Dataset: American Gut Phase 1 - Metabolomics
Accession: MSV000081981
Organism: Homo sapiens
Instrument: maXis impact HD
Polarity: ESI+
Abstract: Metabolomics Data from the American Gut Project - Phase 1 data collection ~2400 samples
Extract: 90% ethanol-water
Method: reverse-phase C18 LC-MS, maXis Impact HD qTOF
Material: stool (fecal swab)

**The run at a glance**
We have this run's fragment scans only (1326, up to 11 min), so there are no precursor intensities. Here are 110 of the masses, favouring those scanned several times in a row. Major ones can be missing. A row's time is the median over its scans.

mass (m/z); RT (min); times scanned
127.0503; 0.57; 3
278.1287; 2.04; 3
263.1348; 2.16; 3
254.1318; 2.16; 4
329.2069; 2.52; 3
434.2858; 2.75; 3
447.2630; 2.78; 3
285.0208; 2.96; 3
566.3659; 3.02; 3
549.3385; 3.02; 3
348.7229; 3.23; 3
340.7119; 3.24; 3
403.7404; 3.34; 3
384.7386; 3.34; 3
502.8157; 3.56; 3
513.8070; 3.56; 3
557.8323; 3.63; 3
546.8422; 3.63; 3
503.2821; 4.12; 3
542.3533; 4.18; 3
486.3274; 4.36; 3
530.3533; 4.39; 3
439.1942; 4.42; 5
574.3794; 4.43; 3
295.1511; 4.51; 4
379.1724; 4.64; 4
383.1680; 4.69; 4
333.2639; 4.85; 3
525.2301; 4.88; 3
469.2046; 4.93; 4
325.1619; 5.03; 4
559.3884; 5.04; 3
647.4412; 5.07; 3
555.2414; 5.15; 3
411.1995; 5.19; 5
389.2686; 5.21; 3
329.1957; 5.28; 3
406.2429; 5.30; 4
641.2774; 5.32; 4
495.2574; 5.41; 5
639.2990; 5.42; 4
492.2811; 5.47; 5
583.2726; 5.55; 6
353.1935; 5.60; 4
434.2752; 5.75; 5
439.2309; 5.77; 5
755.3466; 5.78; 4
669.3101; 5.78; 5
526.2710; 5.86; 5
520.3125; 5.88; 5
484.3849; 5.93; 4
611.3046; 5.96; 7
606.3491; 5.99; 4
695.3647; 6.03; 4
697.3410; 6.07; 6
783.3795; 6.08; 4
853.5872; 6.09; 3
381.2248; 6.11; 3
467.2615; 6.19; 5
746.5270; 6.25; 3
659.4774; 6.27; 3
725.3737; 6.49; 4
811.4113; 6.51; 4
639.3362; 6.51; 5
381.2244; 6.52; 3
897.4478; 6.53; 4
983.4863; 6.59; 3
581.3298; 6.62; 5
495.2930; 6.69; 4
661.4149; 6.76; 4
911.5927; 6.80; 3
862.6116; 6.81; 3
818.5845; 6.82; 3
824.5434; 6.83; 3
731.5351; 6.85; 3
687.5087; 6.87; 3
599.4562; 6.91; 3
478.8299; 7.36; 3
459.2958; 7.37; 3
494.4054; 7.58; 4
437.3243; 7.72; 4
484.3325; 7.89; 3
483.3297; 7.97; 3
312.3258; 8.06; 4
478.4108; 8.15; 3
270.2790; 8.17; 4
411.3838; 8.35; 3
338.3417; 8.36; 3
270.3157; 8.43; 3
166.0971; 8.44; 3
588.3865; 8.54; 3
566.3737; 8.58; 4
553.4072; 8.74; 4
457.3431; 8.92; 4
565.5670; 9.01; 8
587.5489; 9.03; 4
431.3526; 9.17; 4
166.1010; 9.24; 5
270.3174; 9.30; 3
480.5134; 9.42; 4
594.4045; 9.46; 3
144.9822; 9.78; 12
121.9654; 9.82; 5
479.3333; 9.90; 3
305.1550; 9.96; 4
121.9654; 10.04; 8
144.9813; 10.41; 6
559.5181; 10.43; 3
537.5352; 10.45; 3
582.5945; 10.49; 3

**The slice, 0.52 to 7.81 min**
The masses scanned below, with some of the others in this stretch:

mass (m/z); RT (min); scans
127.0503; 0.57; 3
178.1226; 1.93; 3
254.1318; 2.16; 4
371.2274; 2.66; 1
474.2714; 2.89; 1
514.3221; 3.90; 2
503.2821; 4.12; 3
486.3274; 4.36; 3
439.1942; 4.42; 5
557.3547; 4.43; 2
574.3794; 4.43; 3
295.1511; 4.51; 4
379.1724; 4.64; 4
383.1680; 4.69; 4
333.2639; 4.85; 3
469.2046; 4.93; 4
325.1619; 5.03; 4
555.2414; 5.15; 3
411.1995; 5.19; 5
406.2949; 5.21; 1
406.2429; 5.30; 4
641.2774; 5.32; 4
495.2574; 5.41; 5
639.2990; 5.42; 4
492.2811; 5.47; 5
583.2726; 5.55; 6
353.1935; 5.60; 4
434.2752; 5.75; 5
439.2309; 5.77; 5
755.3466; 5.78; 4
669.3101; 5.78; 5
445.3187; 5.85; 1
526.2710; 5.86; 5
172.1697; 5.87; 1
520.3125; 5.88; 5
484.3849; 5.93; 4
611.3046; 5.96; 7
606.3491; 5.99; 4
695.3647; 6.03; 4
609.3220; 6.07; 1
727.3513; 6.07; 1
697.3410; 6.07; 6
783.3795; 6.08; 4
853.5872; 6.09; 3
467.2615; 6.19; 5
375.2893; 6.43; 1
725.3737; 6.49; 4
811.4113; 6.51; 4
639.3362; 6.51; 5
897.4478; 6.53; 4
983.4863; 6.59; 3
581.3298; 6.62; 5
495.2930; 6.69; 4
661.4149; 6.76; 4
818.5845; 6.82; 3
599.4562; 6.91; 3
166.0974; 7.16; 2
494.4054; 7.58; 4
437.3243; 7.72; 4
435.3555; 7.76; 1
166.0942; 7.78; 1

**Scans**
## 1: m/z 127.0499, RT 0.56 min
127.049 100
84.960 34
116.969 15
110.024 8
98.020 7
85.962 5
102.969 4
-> Ion formula C5H7N2O2+; adduct and structure open. A better scan would help confirm this.

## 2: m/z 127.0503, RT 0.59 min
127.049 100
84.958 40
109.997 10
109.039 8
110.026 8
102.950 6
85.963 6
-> Ion C5H7N2O2+, likely [M+H]+ of C5H6N2O2; structure open.

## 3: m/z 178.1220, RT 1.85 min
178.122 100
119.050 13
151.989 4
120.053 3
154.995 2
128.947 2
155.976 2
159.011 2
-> Ion formula C11H16NO+; adduct and structure open. A better scan would help confirm this.

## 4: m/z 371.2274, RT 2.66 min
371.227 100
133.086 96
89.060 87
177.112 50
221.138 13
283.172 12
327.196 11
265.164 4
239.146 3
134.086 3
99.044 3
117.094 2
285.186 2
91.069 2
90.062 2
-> Ion formula C16H35O9+; adduct and structure open. Class: Organooxygen compounds.
Peak formulas, by exact mass:
m/z 371.227 C16H35O9+ (precursor)
m/z 221.138 C10H21O5+
m/z 177.112 C8H17O4+
m/z 133.086 C6H13O3+
m/z 89.060 C4H9O2+

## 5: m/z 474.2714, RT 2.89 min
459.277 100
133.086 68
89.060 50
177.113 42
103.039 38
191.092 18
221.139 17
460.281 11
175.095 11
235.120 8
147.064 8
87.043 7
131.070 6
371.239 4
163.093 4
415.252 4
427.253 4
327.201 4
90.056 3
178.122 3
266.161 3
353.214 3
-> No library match. Formula: undetermined. By mass alone: 103.039 C4H7O3+, 89.060 C4H9O2+, 87.043 C4H7O2+.

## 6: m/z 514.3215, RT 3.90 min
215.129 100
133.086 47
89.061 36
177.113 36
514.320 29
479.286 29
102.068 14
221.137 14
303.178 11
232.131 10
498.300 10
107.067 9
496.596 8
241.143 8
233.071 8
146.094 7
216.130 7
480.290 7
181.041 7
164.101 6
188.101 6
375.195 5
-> Ion formula C23H48NO11+; adduct and structure open.
Peak formulas, by exact mass:
m/z 514.320 C23H48NO11+ (precursor)
m/z 479.286 C23H43O10+
m/z 241.143 C13H21O4+
m/z 232.131 C14H18NO2+
m/z 221.137 C10H21O5+
m/z 215.129 C14H17NO+•
m/z 177.113 C8H17O4+
m/z 133.086 C6H13O3+

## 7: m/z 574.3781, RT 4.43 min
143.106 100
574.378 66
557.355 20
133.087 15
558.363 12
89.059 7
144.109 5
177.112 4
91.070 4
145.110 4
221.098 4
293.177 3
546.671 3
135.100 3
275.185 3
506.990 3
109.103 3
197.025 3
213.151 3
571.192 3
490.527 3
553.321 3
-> [M+NH4]+ of C26H52O12; best candidate, uncertain: CCCCCC(=O)OCCOCCOCCOCCOCCOCCOCCOCCOCCOCCO. Class: Fatty Acyls.
Chance of each structure for C26H52O12 [M+NH4]+:
CCCCCC(=O)OCCOCCOCCOCCOCCOCCOCCOCCOCCOCCO 0.67
CCC(C)(C)C(=O)OCCOCCOCCOCCOCCOCCOCCOCCOCCOCCO 0.04
none of these 0.29
Peak formulas, by exact mass:
m/z 574.378 C26H56NO12+ (precursor)
m/z 557.355 C26H53O12+
m/z 177.112 C8H17O4+
m/z 143.106 C8H15O2+
m/z 133.087 C6H13O3+
m/z 89.059 C4H9O2+

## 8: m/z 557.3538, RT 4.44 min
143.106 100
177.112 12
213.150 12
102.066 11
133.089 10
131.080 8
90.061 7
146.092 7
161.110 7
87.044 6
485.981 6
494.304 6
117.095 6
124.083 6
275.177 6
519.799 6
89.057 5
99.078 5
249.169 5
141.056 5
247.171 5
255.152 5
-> Elutes with scan 7, and together they fit one molecule, C26H52O12, as [M+NH4]+ there and [M+H]+ here. That would make the ion C26H53O12+.
Peak formulas, by exact mass:
m/z 249.169 C12H25O5+
m/z 177.112 C8H17O4+
m/z 143.106 C8H15O2+
m/z 87.044 C4H7O2+

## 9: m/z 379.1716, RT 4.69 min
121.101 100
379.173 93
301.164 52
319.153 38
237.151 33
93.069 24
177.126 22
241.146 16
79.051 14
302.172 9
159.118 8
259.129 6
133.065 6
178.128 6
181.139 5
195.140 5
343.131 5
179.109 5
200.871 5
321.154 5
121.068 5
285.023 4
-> Ion C18H28NaO7+, likely [M+Na]+ of C18H28O7; structure open. Class: Carboxylic acids and derivatives.
Peak formulas, by exact mass:
m/z 379.173 C18H28NaO7+ (precursor)
m/z 301.164 C15H25O6+
m/z 259.129 C14H20NaO3+
m/z 133.065 C9H9O+
m/z 121.101 C9H13+
m/z 93.069 C7H9+

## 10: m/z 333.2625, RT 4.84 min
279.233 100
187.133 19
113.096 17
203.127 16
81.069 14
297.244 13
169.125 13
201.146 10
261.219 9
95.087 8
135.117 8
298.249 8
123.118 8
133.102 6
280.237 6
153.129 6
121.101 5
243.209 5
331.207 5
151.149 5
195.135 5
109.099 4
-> Ion C18H37O5+, likely [M+H]+ of C18H36O5; structure open. Class: Fatty Acyls.
Chance of each structure for C18H36O5 [M+H]+:
10,11,12-trihydroxyoctadecanoic acid, CCCCCCC(O)C(O)C(O)CCCCCCCCC(=O)O 0.09
9,11,12-trihydroxyoctadecanoic acid, CCCCCCC(O)C(O)CC(O)CCCCCCCC(=O)O 0.04
9,10,12-trihydroxyoctadecanoic acid, CCCCCCC(O)CC(O)C(O)CCCCCCCC(=O)O 0.04
Isophloionolic acid, O=C(O)CCCCCCCC(O)C(O)CCCCCCCCO 0.03
none of these 0.80
Peak formulas, by exact mass:
m/z 279.233 C18H31O2+
m/z 261.219 C18H29O+
m/z 243.209 C18H27+
m/z 203.127 C10H19O4+
m/z 187.133 C10H19O3+
m/z 135.117 C10H15+
m/z 121.101 C9H13+
m/z 113.096 C7H13O+
m/z 81.069 C6H9+

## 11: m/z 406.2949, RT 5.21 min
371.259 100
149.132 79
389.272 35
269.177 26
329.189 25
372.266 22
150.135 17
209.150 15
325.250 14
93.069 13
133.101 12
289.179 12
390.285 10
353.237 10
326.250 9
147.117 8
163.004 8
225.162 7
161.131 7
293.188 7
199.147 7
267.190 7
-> Ion C24H40NO4+, likely [M+NH4]+ of C24H36O4; structure open. Class: Steroids and steroid derivatives.
Chance of each structure for C24H36O4 [M+NH4]+:
3,12-Diketocholanic acid, CC(CCC(=O)O)C1CCC2C3CCC4CC(=O)CCC4(C)C3CC(=O)C12C 0.30
3,7-Diketocholanic acid, CC(CCC(=O)O)C1CCC2C3C(=O)CC4CC(=O)CCC4(C)C3CCC12C 0.04
none of these 0.66
Peak formulas, by exact mass:
m/z 371.259 C24H35O3+
m/z 325.250 C23H33O+
m/z 293.188 C21H25O+
m/z 289.179 C18H25O3+
m/z 199.147 C15H19+
m/z 161.131 C12H17+
m/z 149.132 C11H17+
m/z 147.117 C11H15+
m/z 133.101 C10H13+
m/z 93.069 C7H9+

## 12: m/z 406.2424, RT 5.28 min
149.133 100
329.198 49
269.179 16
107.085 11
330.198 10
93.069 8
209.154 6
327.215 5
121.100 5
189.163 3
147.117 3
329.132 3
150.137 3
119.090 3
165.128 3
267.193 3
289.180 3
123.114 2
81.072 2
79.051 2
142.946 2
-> Ion C19H36NO8+, likely [M+NH4]+ of C19H32O8; structure open. Class: Carboxylic acids and derivatives.
Peak formulas, by exact mass:
m/z 327.215 C18H31O5+
m/z 209.154 C13H21O2+
m/z 149.133 C11H17+
m/z 121.100 C9H13+
m/z 107.085 C8H11+
m/z 93.069 C7H9+

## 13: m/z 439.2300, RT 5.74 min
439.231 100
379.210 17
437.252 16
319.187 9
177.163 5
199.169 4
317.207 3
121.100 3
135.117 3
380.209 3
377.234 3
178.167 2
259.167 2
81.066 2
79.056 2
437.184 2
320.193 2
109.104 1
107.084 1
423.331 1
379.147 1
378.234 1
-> Ion C21H36NaO8+, likely [M+Na]+ of C21H36O8; structure open. Class: Carboxylic acids and derivatives.
Peak formulas, by exact mass:
m/z 439.231 C21H36NaO8+ (precursor)
m/z 319.187 C17H28NaO4+
m/z 317.207 C18H30NaO3+
m/z 259.167 C15H24NaO2+
m/z 199.169 C12H23O2+
m/z 177.163 C13H21+
m/z 135.117 C10H15+

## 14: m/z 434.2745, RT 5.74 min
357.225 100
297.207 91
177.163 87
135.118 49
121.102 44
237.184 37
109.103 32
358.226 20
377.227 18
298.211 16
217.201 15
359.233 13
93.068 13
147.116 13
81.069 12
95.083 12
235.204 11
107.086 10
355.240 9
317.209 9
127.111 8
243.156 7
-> Elutes with scan 13, and the two masses fit one molecule, C21H36O8, as [M+Na]+ there and [M+NH4]+ here. That would make the ion C21H40NO8+.
Chance of each structure for C21H36O8 [M+NH4]+:
[7-acetyloxy-4,4-bis(3-acetyloxypropyl)heptyl] acetate, CC(=O)OCCCC(CCCOC(C)=O)(CCCOC(C)=O)CCCOC(C)=O 0.07
[(2S,3S,4R)-2,3,4-triacetyloxytridecyl] acetate, CCCCCCCCCC(OC(C)=O)C(OC(C)=O)C(COC(C)=O)OC(C)=O 0.05
none of these 0.88
Peak formulas, by exact mass:
m/z 357.225 C19H33O6+
m/z 317.209 C20H29O3+
m/z 297.207 C17H29O4+
m/z 237.184 C15H25O2+
m/z 235.204 C16H27O+
m/z 177.163 C13H21+
m/z 147.116 C11H15+
m/z 127.111 C8H15O+
m/z 121.102 C9H13+
m/z 107.086 C8H11+
m/z 81.069 C6H9+

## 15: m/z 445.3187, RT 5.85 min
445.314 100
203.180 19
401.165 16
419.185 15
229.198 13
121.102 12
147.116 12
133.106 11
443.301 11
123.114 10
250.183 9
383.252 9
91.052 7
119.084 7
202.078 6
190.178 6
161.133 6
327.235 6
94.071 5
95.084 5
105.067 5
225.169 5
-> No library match. Formula: undetermined. By mass alone: 147.116 C11H15+, 121.102 C9H13+, 95.084 C7H11+.

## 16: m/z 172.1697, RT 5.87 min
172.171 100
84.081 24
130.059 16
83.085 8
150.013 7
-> Ion C10H22NO+, likely [M+H]+ of C10H21NO; structure open.
Chance of each structure for C10H21NO [M+H]+:
5-hydroxy-2-n-pentyl-piperidine, CCCCCC1CCC(O)CN1 0.05
6-pyrrolidin-1-ylhexan-1-ol, OCCCCCCN1CCCC1 (in silico) 0.04
1-[(2R)-piperidin-2-yl]pentan-2-ol, CCCC(O)CC1CCCCN1 0.04
none of these 0.87
Peak formulas, by exact mass:
m/z 172.171 C10H22NO+ (precursor)
m/z 84.081 C5H10N+
m/z 83.085 C6H11+

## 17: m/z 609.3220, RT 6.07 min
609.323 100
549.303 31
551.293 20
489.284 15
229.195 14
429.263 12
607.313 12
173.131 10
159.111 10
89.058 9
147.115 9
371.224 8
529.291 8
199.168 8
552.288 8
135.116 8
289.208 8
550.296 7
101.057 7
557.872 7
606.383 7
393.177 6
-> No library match. Formula: undetermined.

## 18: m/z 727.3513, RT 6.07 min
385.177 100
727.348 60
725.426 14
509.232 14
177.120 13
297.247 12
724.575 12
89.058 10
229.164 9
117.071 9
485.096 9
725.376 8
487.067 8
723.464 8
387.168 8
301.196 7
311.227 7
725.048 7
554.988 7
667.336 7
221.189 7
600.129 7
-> Ion C37H44FN10O5+; neutral C37H43FN10O5, RDBE 21; structure open.
Peak formulas, by exact mass:
m/z 727.348 C37H44FN10O5+ (precursor)
m/z 667.336 C36H43N8O5+
m/z 117.071 C6H10FO+

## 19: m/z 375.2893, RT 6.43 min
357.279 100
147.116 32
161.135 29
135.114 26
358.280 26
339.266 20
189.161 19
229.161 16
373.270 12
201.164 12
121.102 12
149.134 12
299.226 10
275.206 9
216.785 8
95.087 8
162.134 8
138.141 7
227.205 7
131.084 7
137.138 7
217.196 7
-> Ion formula C24H39O3+; adduct and structure open. Class: Steroids and steroid derivatives.
Peak formulas, by exact mass:
m/z 357.279 C24H37O2+
m/z 339.266 C24H35O+
m/z 217.196 C16H25+
m/z 201.164 C15H21+
m/z 147.116 C11H15+
m/z 131.084 C10H11+

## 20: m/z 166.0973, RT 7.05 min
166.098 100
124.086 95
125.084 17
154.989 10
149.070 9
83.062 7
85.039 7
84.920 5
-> Ion C8H12N3O+, likely [M+H]+ of C8H11N3O; structure open. Class: Organonitrogen compounds.
Chance of each structure for C8H11N3O [M+H]+:
N-(2,5-dimethylpyrimidin-4-yl)acetamide, CC(=O)Nc1nc(C)ncc1C (in silico) 0.08
N-(2,6-dimethylpyrimidin-4-yl)acetamide, CC(=O)Nc1cc(C)nc(C)n1 (in silico) 0.06
N-(4,6-dimethylpyrimidin-2-yl)acetamide, CC(=O)Nc1nc(C)cc(C)n1 0.06
none of these 0.80
Peak formulas, by exact mass:
m/z 166.098 C8H12N3O+ (precursor)
m/z 149.070 C8H9N2O+
m/z 124.086 C6H10N3+
m/z 85.039 C3H5N2O+

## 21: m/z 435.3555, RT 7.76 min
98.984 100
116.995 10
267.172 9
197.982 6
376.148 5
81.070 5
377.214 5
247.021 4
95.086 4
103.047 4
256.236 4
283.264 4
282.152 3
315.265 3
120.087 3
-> [M+Na]+ of C24H48N2O3; a weak lead is 2-amino-6-(octadecanoylamino)hexanoic acid, CCCCCCCCCCCCCCCCCC(=O)NCCCCC(N)C(=O)O or something close to it. A better scan would help confirm this.
Peak formulas, by exact mass:
m/z 81.070 C6H9+

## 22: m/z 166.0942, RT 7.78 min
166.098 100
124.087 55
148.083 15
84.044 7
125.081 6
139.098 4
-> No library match. Formula: undetermined. Precursor loses H2O to 148.083. By mass alone: 125.081 C5H9N4+, 84.044 C4H6NO+.

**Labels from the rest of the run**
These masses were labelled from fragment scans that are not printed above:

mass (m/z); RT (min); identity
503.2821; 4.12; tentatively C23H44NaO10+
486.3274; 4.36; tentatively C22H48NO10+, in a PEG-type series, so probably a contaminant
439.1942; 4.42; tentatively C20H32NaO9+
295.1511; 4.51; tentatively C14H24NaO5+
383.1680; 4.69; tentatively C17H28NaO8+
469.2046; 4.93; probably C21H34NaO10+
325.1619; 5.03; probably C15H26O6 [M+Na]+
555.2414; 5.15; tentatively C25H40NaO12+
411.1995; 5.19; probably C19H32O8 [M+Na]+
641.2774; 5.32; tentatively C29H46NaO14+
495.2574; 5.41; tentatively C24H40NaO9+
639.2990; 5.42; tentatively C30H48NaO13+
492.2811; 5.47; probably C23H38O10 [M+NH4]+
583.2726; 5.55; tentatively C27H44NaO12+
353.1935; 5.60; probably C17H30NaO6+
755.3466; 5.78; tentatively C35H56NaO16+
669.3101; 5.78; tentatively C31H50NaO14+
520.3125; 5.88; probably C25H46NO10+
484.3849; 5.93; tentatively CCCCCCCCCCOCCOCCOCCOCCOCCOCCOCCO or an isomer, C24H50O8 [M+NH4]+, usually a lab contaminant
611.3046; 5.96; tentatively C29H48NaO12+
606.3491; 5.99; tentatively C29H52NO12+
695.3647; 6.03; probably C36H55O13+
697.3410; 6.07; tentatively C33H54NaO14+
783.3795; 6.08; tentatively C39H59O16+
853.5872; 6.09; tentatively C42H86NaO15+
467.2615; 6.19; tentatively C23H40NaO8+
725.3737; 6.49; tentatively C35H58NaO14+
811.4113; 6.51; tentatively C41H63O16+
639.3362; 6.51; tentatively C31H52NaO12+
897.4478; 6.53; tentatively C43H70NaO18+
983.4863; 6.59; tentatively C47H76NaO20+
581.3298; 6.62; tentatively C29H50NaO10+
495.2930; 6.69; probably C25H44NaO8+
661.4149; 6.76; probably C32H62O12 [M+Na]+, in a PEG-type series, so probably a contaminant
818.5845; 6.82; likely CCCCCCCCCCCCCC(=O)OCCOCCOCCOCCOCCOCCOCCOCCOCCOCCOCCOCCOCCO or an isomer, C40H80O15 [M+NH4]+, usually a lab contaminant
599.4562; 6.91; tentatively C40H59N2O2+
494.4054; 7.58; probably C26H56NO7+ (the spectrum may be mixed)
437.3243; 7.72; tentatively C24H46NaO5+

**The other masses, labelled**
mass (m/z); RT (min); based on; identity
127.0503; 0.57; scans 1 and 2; probably C5H6N2O2 [M+H]+
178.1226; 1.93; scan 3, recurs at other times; probably C11H16NO+ (perhaps background, or a peak's tail)
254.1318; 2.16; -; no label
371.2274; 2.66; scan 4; C16H35O9+
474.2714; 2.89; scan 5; no label
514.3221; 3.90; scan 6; C23H48NO11+
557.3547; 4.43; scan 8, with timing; probably [M+H]+ of the molecule that gives 574.3794 (tentatively CCCCCC(=O)OCCOCCOCCOCCOCCOCCOCCOCCOCCOCCO), usually a lab contaminant
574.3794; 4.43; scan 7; tentatively CCCCCC(=O)OCCOCCOCCOCCOCCOCCOCCOCCOCCOCCO, C26H52O12 [M+NH4]+, usually a lab contaminant
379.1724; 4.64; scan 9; probably C18H28O7 [M+Na]+
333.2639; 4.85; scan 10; probably C18H36O5 [M+H]+
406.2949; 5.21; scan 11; probably C24H36O4 [M+NH4]+
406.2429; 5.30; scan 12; probably C19H32O8 [M+NH4]+
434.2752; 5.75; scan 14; probably C21H36O8 [M+NH4]+
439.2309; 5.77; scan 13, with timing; probably [M+Na]+ of the molecule that gives 434.2752 (C21H36O8)
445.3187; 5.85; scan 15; no label
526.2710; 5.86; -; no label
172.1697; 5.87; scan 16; probably C10H21NO [M+H]+
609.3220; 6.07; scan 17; no label
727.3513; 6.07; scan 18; C37H44FN10O5+
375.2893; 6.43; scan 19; C24H39O3+
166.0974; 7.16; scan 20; probably C8H11N3O [M+H]+
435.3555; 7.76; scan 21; tentatively 2-amino-6-(octadecanoylamino)hexanoic acid or an isomer, C24H48N2O3 [M+Na]+
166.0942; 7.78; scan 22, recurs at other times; no label (perhaps background, or a peak's tail)

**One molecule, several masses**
- At 4.43 min, 2 masses probably come from one molecule, tentatively CCCCCC(=O)OCCOCCOCCOCCOCCOCCOCCOCCOCCOCCO (C26H52O12), usually a lab contaminant: 574.3794 [M+NH4]+ and 557.3547 [M+H]+.
- At 5.75 min, 2 masses probably come from one molecule, C21H36O8: 434.2752 [M+NH4]+ and 439.2309 [M+Na]+.